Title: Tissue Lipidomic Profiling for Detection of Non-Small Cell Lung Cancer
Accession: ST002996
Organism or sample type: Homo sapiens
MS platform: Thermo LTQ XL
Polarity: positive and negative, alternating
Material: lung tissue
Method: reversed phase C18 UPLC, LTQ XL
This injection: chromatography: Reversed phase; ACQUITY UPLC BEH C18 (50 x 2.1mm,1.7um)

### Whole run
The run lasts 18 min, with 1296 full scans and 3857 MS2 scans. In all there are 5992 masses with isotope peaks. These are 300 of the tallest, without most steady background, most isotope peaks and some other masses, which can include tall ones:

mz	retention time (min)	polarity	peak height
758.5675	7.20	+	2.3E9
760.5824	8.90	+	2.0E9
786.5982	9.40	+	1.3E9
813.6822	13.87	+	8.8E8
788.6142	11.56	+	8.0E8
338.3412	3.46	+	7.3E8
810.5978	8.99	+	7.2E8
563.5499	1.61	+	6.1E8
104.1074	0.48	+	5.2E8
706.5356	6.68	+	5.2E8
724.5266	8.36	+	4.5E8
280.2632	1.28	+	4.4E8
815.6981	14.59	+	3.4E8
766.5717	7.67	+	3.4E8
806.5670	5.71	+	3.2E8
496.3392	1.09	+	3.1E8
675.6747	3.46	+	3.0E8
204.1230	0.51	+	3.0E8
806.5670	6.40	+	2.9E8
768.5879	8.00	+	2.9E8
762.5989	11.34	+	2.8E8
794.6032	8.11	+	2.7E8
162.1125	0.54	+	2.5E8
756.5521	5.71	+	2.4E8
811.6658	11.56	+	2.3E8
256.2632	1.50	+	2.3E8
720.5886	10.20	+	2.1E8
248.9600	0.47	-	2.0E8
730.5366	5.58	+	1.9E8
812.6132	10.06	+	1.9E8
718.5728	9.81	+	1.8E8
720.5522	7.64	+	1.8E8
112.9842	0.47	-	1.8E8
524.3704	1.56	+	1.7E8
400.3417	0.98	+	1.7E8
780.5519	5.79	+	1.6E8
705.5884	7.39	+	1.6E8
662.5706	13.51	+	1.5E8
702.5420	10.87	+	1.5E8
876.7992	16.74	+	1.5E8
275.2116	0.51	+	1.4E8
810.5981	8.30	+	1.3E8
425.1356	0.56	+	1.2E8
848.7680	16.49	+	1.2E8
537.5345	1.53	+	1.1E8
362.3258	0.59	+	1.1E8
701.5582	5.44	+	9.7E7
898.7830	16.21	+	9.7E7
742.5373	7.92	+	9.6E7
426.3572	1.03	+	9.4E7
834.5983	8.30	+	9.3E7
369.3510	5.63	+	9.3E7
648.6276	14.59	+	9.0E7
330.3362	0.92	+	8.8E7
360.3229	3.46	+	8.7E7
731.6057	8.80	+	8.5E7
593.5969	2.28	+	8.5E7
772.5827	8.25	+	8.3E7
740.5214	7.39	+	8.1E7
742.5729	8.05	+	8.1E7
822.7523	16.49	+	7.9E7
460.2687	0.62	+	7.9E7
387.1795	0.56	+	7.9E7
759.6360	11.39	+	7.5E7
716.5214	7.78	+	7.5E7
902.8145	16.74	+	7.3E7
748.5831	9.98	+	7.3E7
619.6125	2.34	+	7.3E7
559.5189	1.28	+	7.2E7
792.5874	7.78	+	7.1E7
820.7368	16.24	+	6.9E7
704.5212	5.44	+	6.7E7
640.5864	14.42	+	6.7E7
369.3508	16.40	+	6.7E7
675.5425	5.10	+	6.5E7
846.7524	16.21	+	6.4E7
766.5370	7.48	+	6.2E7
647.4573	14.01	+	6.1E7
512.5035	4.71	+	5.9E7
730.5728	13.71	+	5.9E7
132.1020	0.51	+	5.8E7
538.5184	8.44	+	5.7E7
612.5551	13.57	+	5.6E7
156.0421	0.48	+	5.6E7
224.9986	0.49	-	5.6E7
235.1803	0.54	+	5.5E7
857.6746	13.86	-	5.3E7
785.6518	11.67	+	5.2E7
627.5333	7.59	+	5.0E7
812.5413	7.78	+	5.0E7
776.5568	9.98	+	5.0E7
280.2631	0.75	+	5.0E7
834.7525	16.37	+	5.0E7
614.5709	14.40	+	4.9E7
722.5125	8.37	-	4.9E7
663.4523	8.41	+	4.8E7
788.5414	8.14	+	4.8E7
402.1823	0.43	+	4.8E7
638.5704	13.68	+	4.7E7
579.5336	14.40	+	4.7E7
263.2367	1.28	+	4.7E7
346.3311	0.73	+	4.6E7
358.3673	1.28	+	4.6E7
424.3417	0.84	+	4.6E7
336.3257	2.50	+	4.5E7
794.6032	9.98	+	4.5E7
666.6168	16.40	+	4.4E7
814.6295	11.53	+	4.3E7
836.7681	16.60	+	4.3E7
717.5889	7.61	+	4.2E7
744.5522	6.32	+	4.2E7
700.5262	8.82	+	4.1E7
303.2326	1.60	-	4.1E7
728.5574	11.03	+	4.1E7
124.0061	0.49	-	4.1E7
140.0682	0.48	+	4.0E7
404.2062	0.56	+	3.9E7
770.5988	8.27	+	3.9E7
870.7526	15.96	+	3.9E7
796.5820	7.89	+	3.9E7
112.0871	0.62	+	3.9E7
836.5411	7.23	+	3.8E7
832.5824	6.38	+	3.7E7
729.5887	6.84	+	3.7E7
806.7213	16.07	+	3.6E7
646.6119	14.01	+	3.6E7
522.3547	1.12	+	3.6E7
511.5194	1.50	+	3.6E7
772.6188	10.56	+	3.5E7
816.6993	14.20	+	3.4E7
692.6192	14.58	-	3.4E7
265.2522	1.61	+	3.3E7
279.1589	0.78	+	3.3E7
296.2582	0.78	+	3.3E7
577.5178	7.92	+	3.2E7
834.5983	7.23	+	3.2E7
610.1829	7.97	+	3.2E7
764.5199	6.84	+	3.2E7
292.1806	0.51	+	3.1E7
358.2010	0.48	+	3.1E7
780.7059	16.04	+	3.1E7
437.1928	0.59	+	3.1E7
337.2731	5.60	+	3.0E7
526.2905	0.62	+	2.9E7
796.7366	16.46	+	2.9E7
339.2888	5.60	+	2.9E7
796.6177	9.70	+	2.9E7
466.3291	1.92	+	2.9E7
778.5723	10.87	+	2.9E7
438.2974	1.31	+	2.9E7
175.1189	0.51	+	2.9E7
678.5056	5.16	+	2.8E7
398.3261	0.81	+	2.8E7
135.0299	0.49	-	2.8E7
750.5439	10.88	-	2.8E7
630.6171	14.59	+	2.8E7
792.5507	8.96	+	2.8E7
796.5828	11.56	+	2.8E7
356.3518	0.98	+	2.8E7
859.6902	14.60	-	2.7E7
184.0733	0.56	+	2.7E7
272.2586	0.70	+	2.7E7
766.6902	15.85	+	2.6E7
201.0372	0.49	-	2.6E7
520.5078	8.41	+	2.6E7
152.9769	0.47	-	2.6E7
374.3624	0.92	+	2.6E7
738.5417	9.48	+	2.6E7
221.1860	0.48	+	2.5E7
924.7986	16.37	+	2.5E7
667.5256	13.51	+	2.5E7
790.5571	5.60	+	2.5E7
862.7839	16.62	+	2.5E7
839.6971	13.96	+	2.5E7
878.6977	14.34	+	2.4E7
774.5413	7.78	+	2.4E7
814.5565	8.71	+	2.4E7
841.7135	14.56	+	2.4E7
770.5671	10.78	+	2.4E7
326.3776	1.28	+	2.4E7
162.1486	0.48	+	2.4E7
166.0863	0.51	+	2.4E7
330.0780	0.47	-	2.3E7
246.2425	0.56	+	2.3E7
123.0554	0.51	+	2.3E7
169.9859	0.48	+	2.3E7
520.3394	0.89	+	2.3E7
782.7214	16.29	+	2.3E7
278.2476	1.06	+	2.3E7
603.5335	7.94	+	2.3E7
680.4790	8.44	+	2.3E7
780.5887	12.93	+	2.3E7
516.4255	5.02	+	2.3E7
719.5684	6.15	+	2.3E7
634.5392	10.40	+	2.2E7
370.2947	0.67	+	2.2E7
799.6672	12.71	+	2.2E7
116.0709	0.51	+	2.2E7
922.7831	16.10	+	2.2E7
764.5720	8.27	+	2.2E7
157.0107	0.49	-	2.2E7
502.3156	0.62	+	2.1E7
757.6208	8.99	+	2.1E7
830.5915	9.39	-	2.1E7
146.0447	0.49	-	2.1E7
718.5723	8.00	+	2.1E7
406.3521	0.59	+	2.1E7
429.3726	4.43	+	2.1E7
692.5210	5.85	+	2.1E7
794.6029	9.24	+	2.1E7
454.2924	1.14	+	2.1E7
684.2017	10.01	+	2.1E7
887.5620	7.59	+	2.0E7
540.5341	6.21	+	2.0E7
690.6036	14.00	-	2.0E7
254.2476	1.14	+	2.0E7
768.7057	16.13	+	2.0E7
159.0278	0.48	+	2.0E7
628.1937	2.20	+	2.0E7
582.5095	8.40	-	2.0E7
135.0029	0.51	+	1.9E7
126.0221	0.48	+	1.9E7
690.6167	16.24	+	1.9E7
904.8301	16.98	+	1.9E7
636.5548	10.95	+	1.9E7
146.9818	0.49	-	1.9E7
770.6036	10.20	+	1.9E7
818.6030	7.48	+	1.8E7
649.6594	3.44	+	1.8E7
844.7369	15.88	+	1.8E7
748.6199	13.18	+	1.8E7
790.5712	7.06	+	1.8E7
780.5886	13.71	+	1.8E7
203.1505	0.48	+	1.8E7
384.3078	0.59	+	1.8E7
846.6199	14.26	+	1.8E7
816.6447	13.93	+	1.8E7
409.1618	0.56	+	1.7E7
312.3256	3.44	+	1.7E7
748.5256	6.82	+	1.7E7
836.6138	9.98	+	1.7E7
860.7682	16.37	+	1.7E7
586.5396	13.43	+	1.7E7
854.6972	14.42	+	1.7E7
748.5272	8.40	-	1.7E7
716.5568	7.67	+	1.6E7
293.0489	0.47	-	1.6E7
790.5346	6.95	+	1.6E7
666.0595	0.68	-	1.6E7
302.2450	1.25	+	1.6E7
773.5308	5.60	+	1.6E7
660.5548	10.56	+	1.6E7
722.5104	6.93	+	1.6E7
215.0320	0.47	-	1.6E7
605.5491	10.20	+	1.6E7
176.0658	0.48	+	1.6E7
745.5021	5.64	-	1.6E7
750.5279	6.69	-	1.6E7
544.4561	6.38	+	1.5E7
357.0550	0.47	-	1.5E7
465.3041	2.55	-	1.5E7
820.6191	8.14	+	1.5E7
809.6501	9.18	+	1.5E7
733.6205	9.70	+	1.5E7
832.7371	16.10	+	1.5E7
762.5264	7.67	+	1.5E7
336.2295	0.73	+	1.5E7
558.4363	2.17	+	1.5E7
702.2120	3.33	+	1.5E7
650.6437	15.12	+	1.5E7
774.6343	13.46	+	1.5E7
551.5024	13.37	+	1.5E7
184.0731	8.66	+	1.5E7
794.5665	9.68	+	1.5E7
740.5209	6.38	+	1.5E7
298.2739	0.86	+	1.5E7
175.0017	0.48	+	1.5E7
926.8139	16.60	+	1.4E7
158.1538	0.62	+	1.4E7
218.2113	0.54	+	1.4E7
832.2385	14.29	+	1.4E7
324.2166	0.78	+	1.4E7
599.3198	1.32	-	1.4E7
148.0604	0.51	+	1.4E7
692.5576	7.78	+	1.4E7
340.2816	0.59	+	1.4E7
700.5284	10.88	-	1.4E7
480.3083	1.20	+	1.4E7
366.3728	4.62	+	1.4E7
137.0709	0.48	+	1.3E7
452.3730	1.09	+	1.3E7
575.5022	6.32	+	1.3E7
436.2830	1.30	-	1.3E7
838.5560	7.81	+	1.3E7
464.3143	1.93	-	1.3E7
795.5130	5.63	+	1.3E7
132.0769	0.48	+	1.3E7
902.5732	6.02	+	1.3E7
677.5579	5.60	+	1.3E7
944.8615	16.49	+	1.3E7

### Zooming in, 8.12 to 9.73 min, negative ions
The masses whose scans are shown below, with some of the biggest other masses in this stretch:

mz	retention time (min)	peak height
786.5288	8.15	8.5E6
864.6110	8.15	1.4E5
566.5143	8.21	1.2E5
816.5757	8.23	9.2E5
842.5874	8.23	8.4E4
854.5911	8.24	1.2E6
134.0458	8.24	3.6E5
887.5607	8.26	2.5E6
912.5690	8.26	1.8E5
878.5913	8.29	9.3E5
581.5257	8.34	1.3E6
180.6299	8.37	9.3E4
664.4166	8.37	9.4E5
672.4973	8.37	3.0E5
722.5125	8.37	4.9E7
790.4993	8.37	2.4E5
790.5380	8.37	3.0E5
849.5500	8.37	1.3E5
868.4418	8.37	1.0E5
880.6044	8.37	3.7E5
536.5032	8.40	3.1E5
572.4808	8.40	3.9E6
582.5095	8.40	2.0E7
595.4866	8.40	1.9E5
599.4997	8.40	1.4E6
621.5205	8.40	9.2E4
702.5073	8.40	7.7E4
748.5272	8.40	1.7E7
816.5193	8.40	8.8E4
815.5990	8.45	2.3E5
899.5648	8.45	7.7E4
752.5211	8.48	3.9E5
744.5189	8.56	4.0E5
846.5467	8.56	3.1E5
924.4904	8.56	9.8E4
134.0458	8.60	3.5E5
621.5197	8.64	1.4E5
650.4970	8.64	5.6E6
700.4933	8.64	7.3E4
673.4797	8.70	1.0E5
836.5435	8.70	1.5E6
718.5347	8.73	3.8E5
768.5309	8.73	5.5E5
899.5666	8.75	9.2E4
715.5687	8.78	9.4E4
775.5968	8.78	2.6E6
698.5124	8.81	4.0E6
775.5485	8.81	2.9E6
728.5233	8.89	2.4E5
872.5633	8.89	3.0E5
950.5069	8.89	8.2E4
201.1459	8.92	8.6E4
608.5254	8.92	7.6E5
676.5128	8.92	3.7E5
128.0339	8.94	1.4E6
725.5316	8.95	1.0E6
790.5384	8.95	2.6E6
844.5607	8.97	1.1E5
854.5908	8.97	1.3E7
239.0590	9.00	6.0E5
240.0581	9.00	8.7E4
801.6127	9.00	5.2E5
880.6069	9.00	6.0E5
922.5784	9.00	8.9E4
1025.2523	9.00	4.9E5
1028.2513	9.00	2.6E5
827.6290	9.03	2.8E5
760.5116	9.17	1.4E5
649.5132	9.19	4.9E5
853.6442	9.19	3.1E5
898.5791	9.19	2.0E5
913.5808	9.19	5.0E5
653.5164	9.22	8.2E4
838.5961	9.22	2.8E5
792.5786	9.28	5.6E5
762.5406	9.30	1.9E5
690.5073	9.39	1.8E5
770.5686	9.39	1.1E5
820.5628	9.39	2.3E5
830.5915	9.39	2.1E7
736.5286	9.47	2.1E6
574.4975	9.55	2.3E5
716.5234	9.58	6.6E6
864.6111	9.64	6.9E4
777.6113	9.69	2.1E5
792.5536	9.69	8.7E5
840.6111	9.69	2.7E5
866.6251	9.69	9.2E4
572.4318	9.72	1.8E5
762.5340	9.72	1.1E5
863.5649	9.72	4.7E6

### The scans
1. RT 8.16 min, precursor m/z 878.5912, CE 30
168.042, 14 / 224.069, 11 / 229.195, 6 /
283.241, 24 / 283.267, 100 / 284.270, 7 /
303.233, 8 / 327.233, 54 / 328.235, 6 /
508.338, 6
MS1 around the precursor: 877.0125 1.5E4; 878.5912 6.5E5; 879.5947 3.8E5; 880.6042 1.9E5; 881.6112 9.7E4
Ion formula C49H85NO10P-; adduct and structure open.

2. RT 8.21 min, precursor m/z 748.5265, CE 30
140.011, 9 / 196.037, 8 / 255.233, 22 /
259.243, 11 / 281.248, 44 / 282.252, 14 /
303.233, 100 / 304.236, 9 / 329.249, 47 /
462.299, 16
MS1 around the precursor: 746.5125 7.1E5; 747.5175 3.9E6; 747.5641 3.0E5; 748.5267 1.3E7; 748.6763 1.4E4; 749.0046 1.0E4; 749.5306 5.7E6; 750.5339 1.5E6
C43H75NO7P-; most likely C43H76NO7P as [M-H]-. No structure assigned. Estimated probability 0.97. Class: Glycerophospholipids.
Assigned peaks:
196.037 = C5H11NO5P-
255.233 = C16H31O2-
259.243 = C19H31-
281.248 = C18H33O2-
303.233 = C20H31O2-
329.249 = C22H33O2-
462.299 = C23H45NO6P-

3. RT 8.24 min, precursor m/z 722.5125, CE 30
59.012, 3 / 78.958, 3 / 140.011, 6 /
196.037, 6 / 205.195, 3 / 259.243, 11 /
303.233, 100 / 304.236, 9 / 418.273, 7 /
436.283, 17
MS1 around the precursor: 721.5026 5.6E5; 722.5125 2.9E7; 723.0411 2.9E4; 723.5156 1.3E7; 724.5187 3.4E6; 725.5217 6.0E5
C41H73NO7P-; most likely C41H74NO7P as [M-H]-. No structure assigned. Estimated probability 1.00. Class: Glycerophospholipids.
Assigned peaks:
196.037 = C5H11NO5P-
259.243 = C19H31-
303.233 = C20H31O2-
418.273 = C21H41NO5P-
436.283 = C21H43NO6P-

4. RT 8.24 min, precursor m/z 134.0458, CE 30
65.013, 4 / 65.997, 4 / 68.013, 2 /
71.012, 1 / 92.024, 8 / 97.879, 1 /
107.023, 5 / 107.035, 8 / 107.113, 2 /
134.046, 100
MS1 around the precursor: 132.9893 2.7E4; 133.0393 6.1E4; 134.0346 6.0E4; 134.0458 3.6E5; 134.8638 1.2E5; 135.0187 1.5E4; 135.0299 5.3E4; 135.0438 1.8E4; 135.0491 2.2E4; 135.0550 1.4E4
Mass differences fit HCN to 107.035. Small ions: 107.035 C3H7O4-.

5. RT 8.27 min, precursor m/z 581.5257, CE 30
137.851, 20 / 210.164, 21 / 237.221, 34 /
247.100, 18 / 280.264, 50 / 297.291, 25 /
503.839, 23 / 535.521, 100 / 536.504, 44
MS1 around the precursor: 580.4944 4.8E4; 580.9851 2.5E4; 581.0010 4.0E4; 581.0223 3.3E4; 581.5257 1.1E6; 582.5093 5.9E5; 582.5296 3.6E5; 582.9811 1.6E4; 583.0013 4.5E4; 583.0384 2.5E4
Ion formula C35H69N2O4-; adduct and structure open. Estimated probability 0.99.
Assigned peaks:
237.221 = C16H29O-
280.264 = C18H34NO-
297.291 = C18H37N2O-
535.521 = C34H67N2O2- (loss of CH2O2)
536.504 = C34H66NO3- (loss of CH3NO)

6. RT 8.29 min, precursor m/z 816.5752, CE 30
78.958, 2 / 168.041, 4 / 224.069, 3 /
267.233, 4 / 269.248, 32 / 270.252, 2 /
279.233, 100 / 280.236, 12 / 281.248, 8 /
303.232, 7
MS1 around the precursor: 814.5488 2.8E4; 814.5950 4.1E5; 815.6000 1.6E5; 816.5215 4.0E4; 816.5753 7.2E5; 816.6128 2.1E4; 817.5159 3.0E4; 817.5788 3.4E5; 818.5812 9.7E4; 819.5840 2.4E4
Tentative composition C44H83NO10P-.
Assigned peaks:
269.248 = C17H33O2-
279.233 = C18H31O2-
281.248 = C18H33O2-
303.232 = C20H31O2-

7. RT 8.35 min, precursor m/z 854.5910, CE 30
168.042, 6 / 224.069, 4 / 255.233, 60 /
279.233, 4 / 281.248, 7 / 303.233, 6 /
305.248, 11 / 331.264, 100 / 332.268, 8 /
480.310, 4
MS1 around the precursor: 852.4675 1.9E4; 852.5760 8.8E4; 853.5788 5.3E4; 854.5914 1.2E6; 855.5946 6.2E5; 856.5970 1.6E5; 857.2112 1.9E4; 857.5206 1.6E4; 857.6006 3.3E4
C47H85NO10P-; most likely C46H84NO8P as [M+HCOO]-. No structure assigned. Estimated probability 0.95. Class: Glycerophospholipids.
Assigned peaks:
168.042 = C4H11NO4P-
255.233 = C16H31O2-
279.233 = C18H31O2-
281.248 = C18H33O2-
303.233 = C20H31O2-
305.248 = C20H33O2-
331.264 = C22H35O2-
480.310 = C23H47NO7P-

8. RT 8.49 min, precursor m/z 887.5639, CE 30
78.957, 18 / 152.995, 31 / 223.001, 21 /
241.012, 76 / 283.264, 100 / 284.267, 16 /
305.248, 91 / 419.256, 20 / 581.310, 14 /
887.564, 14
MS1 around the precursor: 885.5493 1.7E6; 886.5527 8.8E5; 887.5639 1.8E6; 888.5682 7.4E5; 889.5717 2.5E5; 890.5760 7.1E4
Lipid: PI 18:0_20:3 (C47H85O13P, [M-H]-).
Assigned peaks:
152.995 = C3H6O5P-
223.001 = C6H8O7P-
241.012 = C6H10O8P-
283.264 = C18H35O2-
305.248 = C20H33O2-
419.256 = C21H40O6P-
581.310 = C27H50O11P-
887.564 = C47H84O13P- (precursor)

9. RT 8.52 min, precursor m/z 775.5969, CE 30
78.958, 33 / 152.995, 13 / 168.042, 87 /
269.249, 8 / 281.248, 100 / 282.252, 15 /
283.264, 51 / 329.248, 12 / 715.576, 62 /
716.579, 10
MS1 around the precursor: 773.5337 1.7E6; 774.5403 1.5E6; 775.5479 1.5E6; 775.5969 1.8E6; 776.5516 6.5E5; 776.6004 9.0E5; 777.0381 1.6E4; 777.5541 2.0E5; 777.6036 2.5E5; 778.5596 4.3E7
Fragments are those of a sphingomyelin. Mass fits SM 36:1;O2, C41H83N2O6P, as [M+HCOO]-.
Assigned peaks:
168.042 = C4H11NO4P-
269.249 = C17H33O2-
281.248 = C18H33O2-
283.264 = C18H35O2-
329.248 = C22H33O2-
715.576 = C40H80N2O6P- (loss of C2H4O2)

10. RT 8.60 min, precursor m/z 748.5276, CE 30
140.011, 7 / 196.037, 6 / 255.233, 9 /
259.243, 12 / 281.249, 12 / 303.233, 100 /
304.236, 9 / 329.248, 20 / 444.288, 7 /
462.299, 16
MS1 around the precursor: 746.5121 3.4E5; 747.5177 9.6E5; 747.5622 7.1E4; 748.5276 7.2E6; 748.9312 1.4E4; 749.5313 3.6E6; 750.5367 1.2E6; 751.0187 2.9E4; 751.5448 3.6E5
C43H75NO7P-; most likely C43H76NO7P as [M-H]-. No structure assigned. Estimated probability 0.98. Class: Glycerophospholipids.
Assigned peaks:
196.037 = C5H11NO5P-
255.233 = C16H31O2-
259.243 = C19H31-
281.249 = C18H33O2-
303.233 = C20H31O2-
329.248 = C22H33O2-
444.288 = C23H43NO5P-
462.299 = C23H45NO6P-

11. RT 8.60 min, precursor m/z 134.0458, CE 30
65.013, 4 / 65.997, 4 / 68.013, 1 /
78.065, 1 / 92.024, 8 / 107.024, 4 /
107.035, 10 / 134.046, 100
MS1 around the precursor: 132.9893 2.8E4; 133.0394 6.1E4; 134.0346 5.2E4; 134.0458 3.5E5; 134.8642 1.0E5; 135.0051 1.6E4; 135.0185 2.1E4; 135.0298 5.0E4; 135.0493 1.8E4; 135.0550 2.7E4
Mass differences fit HCN to 107.035. Small ions: 107.035 C3H7O4-.

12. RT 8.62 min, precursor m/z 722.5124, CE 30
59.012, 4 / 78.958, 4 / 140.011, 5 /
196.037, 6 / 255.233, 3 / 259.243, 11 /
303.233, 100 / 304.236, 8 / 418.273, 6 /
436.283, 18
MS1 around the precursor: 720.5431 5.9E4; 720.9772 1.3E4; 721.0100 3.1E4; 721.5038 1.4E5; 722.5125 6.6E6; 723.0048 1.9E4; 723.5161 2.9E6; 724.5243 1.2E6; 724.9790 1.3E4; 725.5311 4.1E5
C41H73NO7P-; most likely C41H74NO7P as [M-H]-. No structure assigned. Estimated probability 1.00. Class: Glycerophospholipids.
Assigned peaks:
140.011 = C2H7NO4P-
196.037 = C5H11NO5P-
259.243 = C19H31-
303.233 = C20H31O2-
418.273 = C21H41NO5P-
436.283 = C21H43NO6P-

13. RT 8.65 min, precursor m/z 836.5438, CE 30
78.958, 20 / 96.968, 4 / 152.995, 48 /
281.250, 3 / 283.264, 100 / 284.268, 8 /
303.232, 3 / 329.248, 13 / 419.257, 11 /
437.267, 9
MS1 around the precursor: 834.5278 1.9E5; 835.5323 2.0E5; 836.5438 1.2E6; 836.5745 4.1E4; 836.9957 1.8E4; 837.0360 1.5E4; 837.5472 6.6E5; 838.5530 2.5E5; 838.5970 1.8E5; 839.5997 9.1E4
Ion formula C46H79NO10P-; adduct and structure open. Estimated probability 1.00. Class: Glycerophospholipids.
Assigned peaks:
152.995 = C3H6O5P-
283.264 = C18H35O2-
329.248 = C22H33O2-

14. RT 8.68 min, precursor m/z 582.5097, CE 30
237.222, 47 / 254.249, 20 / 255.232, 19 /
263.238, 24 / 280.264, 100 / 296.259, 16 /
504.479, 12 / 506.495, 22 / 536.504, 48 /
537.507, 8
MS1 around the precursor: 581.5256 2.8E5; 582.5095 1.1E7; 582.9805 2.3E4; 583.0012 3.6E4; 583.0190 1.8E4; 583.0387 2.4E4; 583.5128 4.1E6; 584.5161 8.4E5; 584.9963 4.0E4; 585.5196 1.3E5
Ion formula C35H68NO5-; adduct and structure open. Estimated probability 1.00. Class: Sphingolipids.
Assigned peaks:
237.222 = C16H29O-
254.249 = C16H32NO-
255.232 = C16H31O2-
263.238 = C18H31O-
280.264 = C18H34NO-
296.259 = C18H34NO2-
504.479 = C33H62NO2- (loss of C2H6O3)
506.495 = C33H64NO2- (loss of C2H4O3)
536.504 = C34H66NO3- (loss of CH2O2)

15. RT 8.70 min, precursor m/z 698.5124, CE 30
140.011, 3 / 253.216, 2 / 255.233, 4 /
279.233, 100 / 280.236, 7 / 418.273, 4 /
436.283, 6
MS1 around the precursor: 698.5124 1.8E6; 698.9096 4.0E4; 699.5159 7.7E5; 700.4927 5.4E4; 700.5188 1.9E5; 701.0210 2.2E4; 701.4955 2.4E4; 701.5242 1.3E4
Ion formula C39H73NO7P-; adduct and structure open. Estimated probability 1.00. Class: Glycerophospholipids.
Assigned peaks:
279.233 = C18H31O2-
418.273 = C21H41NO5P-
436.283 = C21H43NO6P-

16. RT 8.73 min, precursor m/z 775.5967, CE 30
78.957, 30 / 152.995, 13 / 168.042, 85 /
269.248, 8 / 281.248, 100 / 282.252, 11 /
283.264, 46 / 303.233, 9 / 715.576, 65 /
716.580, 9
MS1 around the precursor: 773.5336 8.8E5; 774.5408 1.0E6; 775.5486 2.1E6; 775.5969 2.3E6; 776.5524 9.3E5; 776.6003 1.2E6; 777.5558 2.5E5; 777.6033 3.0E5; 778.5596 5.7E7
sphingomyelin; SM 36:1;O2; C41H83N2O6P; [M+HCOO]-. Sum composition; the individual chains are not resolved.
Assigned peaks:
168.042 = C4H11NO4P-
269.248 = C17H33O2-
281.248 = C18H33O2-
283.264 = C18H35O2-
303.233 = C20H31O2-
715.576 = C40H80N2O6P- (loss of C2H4O2)

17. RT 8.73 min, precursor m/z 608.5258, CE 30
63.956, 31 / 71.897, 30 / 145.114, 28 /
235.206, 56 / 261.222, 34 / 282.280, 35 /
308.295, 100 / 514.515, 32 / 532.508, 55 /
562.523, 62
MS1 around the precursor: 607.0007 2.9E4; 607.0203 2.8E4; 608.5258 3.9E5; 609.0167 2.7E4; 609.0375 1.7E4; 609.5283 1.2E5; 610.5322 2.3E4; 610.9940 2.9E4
Ion formula C37H70NO5-; adduct and structure open. Estimated probability 0.95.
Assigned peaks:
235.206 = C16H27O-
261.222 = C18H29O-
282.280 = C18H36NO-
308.295 = C20H38NO-
532.508 = C35H66NO2- (loss of C2H4O3)

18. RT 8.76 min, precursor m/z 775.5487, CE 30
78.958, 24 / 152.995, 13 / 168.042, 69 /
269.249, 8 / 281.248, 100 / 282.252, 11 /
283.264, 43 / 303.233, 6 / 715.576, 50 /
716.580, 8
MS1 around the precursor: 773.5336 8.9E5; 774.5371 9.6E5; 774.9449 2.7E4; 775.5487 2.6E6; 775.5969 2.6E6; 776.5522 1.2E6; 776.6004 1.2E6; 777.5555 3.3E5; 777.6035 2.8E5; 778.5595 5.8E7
Lipid: PG 18:0_18:1 (C42H81O10P, [M-H]-). Chain lengths come from the fragments; sn-positions and double-bond positions are open.
Assigned peaks:
152.995 = C3H6O5P-
168.042 = C8H8O4-•
269.249 = C17H33O2-
281.248 = C18H33O2-
283.264 = C18H35O2-
303.233 = C20H31O2-

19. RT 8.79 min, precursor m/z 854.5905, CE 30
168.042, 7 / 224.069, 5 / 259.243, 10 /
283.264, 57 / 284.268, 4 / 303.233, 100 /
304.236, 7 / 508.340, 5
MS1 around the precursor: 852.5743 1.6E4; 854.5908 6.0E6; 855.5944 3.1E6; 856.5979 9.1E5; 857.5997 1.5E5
Lipid PC 38:4 (C46H84NO8P, [M+HCOO]-); chains and positions are not fixed. Estimated probability 0.97.
Assigned peaks:
168.042 = C4H11NO4P-
224.069 = C7H15NO5P-
259.243 = C19H31-
283.264 = C18H35O2-
303.233 = C20H31O2-
508.340 = C25H51NO7P-

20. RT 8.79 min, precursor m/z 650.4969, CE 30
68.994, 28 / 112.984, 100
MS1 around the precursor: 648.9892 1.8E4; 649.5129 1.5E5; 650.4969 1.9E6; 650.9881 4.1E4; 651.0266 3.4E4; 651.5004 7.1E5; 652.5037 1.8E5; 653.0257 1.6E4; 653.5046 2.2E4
Tentative composition C36H69NNaO7-. This ion alone may not settle the call.

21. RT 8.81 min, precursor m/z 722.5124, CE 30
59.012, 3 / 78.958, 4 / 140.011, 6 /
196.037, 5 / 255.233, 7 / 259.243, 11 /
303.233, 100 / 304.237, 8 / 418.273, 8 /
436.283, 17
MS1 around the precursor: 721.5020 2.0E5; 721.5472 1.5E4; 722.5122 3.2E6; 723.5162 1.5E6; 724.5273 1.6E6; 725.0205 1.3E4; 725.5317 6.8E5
C41H73NO7P-; most likely C41H74NO7P as [M-H]-. No structure assigned. Estimated probability 0.99. Class: Glycerophospholipids.
Assigned peaks:
140.011 = C2H7NO4P-
196.037 = C5H11NO5P-
255.233 = C16H31O2-
259.243 = C19H31-
303.233 = C20H31O2-
418.273 = C21H41NO5P-
436.283 = C21H43NO6P-

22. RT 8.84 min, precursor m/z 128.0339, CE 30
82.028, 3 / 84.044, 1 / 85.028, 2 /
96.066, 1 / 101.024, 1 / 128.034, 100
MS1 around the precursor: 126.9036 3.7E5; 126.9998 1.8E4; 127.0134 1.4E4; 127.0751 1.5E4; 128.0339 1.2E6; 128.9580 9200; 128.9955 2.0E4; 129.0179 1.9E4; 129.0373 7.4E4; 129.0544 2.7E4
Mass differences fit HCN to 101.024, HNCO to 85.028, CO2 to 84.044, CH2O2 to 82.028.

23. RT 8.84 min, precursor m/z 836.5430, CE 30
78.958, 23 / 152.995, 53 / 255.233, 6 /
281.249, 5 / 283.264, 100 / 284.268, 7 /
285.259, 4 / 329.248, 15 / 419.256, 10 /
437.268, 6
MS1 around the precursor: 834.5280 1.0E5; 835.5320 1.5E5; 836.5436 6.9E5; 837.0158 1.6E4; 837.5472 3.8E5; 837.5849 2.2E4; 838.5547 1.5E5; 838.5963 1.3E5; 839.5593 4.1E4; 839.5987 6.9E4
Ion formula C46H79NO10P-; adduct and structure open. Estimated probability 1.00. Class: Glycerophospholipids.
Assigned peaks:
152.995 = C3H6O5P-
255.233 = C16H31O2-
281.249 = C18H33O2-
283.264 = C18H35O2-
285.259 = C21H33-
329.248 = C22H33O2-
419.256 = C21H40O6P-

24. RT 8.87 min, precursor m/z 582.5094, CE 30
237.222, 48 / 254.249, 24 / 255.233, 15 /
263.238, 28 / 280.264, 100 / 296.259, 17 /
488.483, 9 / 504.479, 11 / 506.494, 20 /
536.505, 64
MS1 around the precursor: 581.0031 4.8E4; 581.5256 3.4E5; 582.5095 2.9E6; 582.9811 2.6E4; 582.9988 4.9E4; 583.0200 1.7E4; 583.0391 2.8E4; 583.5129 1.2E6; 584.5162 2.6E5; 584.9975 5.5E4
Ion formula C35H68NO5-; adduct and structure open. Estimated probability 1.00. Class: Sphingolipids.
Assigned peaks:
237.222 = C16H29O-
254.249 = C16H32NO-
255.233 = C16H31O2-
263.238 = C18H31O-
280.264 = C18H34NO-
296.259 = C18H34NO2-
488.483 = C33H62NO- (loss of C2H6O4)
504.479 = C33H62NO2- (loss of C2H6O3)
506.494 = C33H64NO2- (loss of C2H4O3)
536.505 = C34H66NO3- (loss of CH2O2)

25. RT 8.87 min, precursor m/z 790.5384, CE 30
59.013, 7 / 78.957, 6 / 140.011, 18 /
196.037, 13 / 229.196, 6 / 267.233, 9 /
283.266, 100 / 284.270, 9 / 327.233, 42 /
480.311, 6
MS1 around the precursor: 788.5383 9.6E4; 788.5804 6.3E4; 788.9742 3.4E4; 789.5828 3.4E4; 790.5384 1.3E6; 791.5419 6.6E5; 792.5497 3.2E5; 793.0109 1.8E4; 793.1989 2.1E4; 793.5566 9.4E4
Ion formula C45H77NO8P-; adduct and structure open.

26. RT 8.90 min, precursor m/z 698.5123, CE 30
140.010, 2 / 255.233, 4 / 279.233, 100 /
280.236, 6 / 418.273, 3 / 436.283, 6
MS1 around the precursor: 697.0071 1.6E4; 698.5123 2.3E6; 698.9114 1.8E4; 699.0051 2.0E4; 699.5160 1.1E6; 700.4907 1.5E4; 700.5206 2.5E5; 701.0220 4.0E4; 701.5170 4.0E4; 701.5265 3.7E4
C39H73NO7P-; most likely C39H74NO7P as [M-H]-. No structure assigned. Estimated probability 1.00. Class: Glycerophospholipids.
Assigned peaks:
255.233 = C16H31O2-
279.233 = C18H31O2-
436.283 = C21H43NO6P-

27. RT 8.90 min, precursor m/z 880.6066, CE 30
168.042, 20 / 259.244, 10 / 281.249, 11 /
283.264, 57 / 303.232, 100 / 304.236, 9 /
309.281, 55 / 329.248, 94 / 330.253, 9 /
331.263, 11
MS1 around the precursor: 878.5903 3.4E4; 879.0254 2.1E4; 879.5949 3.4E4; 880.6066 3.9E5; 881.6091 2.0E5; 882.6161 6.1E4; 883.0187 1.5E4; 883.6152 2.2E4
C49H87NO10P-; most likely C48H86NO8P as [M+HCOO]-. No structure assigned. Estimated probability 0.93. Class: Glycerophospholipids.
Assigned peaks:
168.042 = C8H8O4-•
259.244 = C19H31-
281.249 = C18H33O2-
283.264 = C18H35O2-
303.232 = C20H31O2-
309.281 = C20H37O2-
329.248 = C22H33O2-
331.263 = C22H35O2-

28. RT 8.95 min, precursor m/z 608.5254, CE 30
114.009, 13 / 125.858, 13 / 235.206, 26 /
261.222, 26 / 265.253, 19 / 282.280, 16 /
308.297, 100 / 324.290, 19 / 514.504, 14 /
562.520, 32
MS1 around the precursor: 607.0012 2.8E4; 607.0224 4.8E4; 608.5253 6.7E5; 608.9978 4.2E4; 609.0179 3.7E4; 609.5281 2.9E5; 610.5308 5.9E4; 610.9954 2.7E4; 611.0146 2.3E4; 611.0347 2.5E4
Ion formula C37H70NO5-; adduct and structure open.

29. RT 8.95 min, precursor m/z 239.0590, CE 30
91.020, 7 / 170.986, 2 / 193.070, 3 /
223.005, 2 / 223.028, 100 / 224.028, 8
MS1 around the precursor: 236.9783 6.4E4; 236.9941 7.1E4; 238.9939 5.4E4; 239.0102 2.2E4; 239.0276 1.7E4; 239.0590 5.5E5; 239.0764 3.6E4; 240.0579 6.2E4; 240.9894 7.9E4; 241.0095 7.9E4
Formula candidates: C8H15O6S- 0.10.

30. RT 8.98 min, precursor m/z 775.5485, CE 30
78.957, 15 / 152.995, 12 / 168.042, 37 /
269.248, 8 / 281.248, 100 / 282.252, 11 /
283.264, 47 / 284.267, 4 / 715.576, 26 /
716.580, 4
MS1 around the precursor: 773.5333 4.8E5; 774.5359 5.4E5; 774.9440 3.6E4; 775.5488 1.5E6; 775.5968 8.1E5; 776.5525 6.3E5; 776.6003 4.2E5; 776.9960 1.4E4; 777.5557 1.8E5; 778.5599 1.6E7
PG 18:0_18:1, C42H81O10P, [M-H]-; phosphatidylglycerol (or its isomer BMP) by its class-specific fragments. Chain lengths come from the fragments; sn-positions and double-bond positions are open.
Assigned peaks:
168.042 = C8H8O4-•
269.248 = C17H33O2-
281.248 = C18H33O2-
283.264 = C18H35O2-

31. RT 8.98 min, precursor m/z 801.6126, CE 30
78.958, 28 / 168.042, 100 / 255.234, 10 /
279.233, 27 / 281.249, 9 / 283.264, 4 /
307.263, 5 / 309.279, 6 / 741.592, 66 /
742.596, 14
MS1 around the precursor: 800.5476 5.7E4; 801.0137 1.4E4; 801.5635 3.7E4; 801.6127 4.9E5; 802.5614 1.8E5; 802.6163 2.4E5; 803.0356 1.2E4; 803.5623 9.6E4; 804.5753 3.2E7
Level 3: SM 38:2;O2 | C43H85N2O6P | [M+HCOO]-.
Assigned peaks:
168.042 = C4H11NO4P-
279.233 = C18H31O2-
281.249 = C18H33O2-
307.263 = C20H35O2-
309.279 = C20H37O2-
741.592 = C42H82N2O6P- (loss of C2H4O2)

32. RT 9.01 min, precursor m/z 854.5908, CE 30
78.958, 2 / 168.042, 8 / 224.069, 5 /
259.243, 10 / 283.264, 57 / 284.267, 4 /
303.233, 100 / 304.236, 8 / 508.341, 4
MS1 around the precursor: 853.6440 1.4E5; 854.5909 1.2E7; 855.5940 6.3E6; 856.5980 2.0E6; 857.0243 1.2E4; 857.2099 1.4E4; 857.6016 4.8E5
Lipid PC 38:4 (C46H84NO8P, [M+HCOO]-); chains and positions are not fixed. Estimated probability 0.97.
Assigned peaks:
168.042 = C4H11NO4P-
224.069 = C7H15NO5P-
259.243 = C19H31-
283.264 = C18H35O2-
303.233 = C20H31O2-
508.341 = C25H51NO7P-

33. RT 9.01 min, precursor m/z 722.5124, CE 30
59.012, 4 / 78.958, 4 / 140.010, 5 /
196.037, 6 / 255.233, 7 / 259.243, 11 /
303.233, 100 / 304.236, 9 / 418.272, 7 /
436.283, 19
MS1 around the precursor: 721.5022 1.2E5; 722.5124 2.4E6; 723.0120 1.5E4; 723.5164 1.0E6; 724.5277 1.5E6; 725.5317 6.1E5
C41H73NO7P-; most likely C41H74NO7P as [M-H]-. No structure assigned. Estimated probability 0.99. Class: Glycerophospholipids.
Assigned peaks:
196.037 = C5H11NO5P-
255.233 = C16H31O2-
259.243 = C19H31-
303.233 = C20H31O2-
418.272 = C21H41NO5P-
436.283 = C21H43NO6P-

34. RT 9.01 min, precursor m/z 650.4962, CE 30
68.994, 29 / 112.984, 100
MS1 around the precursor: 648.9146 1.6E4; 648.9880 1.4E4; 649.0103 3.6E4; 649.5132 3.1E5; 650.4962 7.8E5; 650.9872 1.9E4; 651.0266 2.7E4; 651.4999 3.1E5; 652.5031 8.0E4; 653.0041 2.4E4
Tentative composition C36H69NNaO7-. This ion alone may not settle the call.

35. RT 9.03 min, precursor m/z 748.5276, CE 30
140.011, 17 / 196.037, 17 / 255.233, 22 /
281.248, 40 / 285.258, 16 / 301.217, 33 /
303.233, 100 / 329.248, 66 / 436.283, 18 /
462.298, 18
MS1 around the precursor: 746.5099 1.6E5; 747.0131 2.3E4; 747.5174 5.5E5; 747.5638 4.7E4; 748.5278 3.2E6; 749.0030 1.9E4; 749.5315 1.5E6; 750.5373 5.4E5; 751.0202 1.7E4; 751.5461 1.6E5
C43H75NO7P-; most likely C43H76NO7P as [M-H]-. No structure assigned. Estimated probability 0.96. Class: Glycerophospholipids.
Assigned peaks:
140.011 = C2H7NO4P-
196.037 = C5H11NO5P-
255.233 = C16H31O2-
281.248 = C18H33O2-
285.258 = C21H33-
301.217 = C20H29O2-
303.233 = C20H31O2-
329.248 = C22H33O2-
436.283 = C21H43NO6P-
462.298 = C23H45NO6P-

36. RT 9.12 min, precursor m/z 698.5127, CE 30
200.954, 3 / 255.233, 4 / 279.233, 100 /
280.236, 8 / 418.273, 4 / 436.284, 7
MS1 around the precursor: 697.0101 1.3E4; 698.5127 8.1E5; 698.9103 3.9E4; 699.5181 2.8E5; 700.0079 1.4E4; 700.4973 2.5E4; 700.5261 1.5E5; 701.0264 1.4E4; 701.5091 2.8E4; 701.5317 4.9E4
C39H73NO7P-; most likely C39H74NO7P as [M-H]-. No structure assigned. Estimated probability 0.99. Class: Glycerophospholipids.
Assigned peaks:
255.233 = C16H31O2-
279.233 = C18H31O2-
418.273 = C21H41NO5P-
436.284 = C21H43NO6P-

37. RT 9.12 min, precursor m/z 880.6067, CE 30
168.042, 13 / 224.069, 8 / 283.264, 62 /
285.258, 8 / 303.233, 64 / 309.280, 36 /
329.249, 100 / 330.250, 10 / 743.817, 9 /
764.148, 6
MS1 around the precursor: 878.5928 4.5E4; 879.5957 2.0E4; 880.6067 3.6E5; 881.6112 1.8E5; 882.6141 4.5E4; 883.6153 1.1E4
Ion formula C49H87NO10P-; adduct and structure open. Estimated probability 1.00. Class: Glycerophospholipids.
Assigned peaks:
168.042 = C4H11NO4P-
224.069 = C7H15NO5P-
283.264 = C18H35O2-
285.258 = C21H33-
303.233 = C20H31O2-
309.280 = C20H37O2-
329.249 = C22H33O2-

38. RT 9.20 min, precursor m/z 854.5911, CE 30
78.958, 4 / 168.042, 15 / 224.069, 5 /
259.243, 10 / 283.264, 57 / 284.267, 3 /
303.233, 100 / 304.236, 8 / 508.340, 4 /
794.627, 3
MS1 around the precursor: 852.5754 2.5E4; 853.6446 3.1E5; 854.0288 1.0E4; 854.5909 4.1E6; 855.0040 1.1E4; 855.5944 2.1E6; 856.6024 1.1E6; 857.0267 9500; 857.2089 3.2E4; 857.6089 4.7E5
Lipid PC 38:4 (C46H84NO8P, [M+HCOO]-); chains and positions are not fixed. Estimated probability 0.94.
Assigned peaks:
168.042 = C4H11NO4P-
224.069 = C7H15NO5P-
259.243 = C19H31-
283.264 = C18H35O2-
303.233 = C20H31O2-
508.340 = C25H51NO7P-

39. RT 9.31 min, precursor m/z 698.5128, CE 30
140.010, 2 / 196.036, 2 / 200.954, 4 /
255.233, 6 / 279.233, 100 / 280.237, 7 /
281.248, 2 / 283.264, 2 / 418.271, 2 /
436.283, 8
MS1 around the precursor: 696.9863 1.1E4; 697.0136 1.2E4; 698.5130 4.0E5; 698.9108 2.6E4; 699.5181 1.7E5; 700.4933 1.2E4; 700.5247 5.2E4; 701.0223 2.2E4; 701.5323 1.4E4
Ion formula C39H73NO7P-; adduct and structure open. Estimated probability 1.00. Class: Glycerophospholipids.
Assigned peaks:
255.233 = C16H31O2-
279.233 = C18H31O2-
436.283 = C21H43NO6P-

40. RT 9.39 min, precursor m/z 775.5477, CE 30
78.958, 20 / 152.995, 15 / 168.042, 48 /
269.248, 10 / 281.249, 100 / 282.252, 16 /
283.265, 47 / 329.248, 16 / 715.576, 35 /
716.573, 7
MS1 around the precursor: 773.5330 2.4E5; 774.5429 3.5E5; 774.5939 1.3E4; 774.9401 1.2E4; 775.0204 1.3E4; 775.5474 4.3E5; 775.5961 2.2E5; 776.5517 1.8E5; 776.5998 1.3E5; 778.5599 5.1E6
[M-H]- of PG 18:0_18:1, C42H81O10P (rule-based lipid annotation).
Assigned peaks:
168.042 = C8H8O4-•
269.248 = C17H33O2-
281.249 = C18H33O2-
283.265 = C18H35O2-
329.248 = C22H33O2-

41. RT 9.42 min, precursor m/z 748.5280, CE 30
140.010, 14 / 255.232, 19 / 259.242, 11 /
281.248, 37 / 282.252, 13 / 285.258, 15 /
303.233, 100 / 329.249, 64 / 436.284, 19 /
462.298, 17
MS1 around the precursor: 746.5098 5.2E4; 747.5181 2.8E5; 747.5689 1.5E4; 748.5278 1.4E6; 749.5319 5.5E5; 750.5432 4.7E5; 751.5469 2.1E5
Tentative: PE O-38:6 (C43H76NO7P, [M-H]-). Class: ether phosphatidylethanolamine.
Assigned peaks:
140.010 = C6H4O4-•
259.242 = C19H31-
285.258 = C21H33-
303.233 = C20H31O2-
329.249 = C22H33O2-
462.298 = C23H45NO6P-

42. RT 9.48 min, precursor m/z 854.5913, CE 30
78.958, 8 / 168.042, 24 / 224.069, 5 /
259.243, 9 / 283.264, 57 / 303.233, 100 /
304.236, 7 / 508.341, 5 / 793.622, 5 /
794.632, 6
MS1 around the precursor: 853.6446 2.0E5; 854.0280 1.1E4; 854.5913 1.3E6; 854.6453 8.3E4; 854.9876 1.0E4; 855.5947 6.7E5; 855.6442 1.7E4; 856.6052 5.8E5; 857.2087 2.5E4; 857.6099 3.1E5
Lipid PC 38:4 (C46H84NO8P, [M+HCOO]-); chains and positions are not fixed. Estimated probability 0.93.
Assigned peaks:
168.042 = C4H11NO4P-
224.069 = C7H15NO5P-
259.243 = C19H31-
283.264 = C18H35O2-
303.233 = C20H31O2-
508.341 = C25H51NO7P-

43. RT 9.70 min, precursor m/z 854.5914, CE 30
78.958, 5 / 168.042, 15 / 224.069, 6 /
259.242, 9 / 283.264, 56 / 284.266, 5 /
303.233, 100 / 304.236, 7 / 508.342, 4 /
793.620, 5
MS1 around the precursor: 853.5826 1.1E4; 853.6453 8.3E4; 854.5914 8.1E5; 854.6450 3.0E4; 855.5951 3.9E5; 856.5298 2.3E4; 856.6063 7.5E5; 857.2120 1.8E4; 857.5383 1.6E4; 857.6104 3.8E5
Lipid PC 38:4 (C46H84NO8P, [M+HCOO]-); chains and positions are not fixed. Estimated probability 0.93.
Assigned peaks:
168.042 = C4H11NO4P-
224.069 = C7H15NO5P-
259.242 = C19H31-
283.264 = C18H35O2-
303.233 = C20H31O2-
508.342 = C25H51NO7P-

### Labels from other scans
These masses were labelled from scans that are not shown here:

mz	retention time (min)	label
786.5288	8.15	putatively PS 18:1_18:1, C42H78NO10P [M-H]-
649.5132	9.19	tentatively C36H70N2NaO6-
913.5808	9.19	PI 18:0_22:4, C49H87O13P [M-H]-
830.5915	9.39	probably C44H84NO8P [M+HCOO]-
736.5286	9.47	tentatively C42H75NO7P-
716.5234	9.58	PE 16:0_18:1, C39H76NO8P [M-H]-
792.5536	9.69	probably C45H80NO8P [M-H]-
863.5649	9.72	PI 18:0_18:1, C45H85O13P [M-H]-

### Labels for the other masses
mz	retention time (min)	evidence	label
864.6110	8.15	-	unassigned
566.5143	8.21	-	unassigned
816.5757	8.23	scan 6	tentatively C44H83NO10P-
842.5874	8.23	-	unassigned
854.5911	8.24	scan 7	probably C46H84NO8P [M+HCOO]-
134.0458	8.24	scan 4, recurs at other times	unassigned (perhaps background, or a peak's tail)
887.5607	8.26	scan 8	PI 18:0_20:3, C47H85O13P [M-H]-
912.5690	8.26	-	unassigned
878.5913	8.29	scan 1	probably C49H85NO10P-
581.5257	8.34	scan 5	C35H69N2O4-
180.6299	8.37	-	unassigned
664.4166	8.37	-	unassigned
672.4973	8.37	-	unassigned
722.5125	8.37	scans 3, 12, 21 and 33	probably C41H74NO7P [M-H]-
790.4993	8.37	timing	probably [M-H+HCOONa]- of the molecule that gives 722.5125 (C41H74NO7P)
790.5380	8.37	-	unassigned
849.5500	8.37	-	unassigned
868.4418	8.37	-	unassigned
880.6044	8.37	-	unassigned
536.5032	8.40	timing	probably [M-H]- of the molecule that gives 582.5095 (C34H67NO3)
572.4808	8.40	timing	probably [M+Cl]- of the molecule that gives 582.5095 (C34H67NO3)
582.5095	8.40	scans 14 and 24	C35H68NO5-, which with 536.5032, 572.4808 and 599.4997 fits [M+HCOO]- of C34H67NO3
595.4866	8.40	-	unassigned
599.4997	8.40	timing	probably [M+NO3]- of the molecule that gives 582.5095 (C34H67NO3)
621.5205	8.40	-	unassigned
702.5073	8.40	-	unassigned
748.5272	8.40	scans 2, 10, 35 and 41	tentatively PE O-38:6 or an isomer, C43H76NO7P [M-H]-
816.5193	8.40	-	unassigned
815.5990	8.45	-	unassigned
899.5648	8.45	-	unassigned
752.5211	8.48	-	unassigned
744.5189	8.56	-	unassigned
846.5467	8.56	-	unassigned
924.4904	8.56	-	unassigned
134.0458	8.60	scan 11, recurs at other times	unassigned (perhaps background, or a peak's tail)
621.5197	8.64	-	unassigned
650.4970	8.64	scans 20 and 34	tentatively C36H69NNaO7-
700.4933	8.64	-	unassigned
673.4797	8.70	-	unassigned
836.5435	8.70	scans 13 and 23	C46H79NO10P-
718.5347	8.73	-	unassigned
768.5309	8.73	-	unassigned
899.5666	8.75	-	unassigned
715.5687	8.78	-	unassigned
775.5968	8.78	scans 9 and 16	SM 36:1;O2, C41H83N2O6P [M+HCOO]-
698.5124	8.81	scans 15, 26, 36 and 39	probably C39H74NO7P [M-H]-
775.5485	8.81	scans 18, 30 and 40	PG 18:0_18:1 or its isomer BMP, C42H81O10P [M-H]-
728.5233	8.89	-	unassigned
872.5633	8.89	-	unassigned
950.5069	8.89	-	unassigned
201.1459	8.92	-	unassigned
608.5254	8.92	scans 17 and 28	C37H70NO5-
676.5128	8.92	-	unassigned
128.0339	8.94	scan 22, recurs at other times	unassigned (perhaps background, or a peak's tail)
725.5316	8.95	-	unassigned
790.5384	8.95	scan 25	probably C45H77NO8P-
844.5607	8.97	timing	probably [M+Cl]- of the molecule that gives 854.5908 (PC 38:4)
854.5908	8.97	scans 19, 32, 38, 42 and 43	PC 38:4, C46H84NO8P [M+HCOO]-
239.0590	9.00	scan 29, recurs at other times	unassigned (perhaps background, or a peak's tail)
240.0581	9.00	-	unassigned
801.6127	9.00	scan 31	SM 38:2;O2, C43H85N2O6P [M+HCOO]-
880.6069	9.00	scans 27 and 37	probably C48H86NO8P [M+HCOO]-
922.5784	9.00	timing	probably [M+HCOO+HCOONa]- of the molecule that gives 854.5908 (PC 38:4)
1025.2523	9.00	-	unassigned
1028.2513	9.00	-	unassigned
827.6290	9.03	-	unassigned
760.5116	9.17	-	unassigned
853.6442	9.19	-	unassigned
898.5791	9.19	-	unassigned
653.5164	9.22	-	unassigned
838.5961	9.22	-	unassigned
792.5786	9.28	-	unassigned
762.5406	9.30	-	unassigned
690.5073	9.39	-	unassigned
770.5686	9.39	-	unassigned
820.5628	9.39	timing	probably [M+Cl]- of the molecule that gives 830.5915 (C44H84NO8P)
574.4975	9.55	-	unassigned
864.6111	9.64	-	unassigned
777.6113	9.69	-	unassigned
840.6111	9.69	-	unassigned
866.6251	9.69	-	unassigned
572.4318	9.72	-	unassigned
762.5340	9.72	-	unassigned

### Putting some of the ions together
- At 8.37 min, 2 masses probably come from one molecule, C41H74NO7P: 722.5125 [M-H]- and 790.4993 [M-H+HCOONa]-.
- At 8.40 min, 4 masses probably come from one molecule, C34H67NO3: 582.5095 [M+HCOO]-, 536.5032 [M-H]-, 572.4808 [M+Cl]- and 599.4997 [M+NO3]-.
- At 8.97 min, 3 masses probably come from one molecule, PC 38:4 (C46H84NO8P): 854.5908 [M+HCOO]-, 844.5607 [M+Cl]- and 922.5784 [M+HCOO+HCOONa]-.
- At 9.39 min, 2 masses probably come from one molecule, C44H84NO8P: 830.5915 [M+HCOO]- and 820.5628 [M+Cl]-.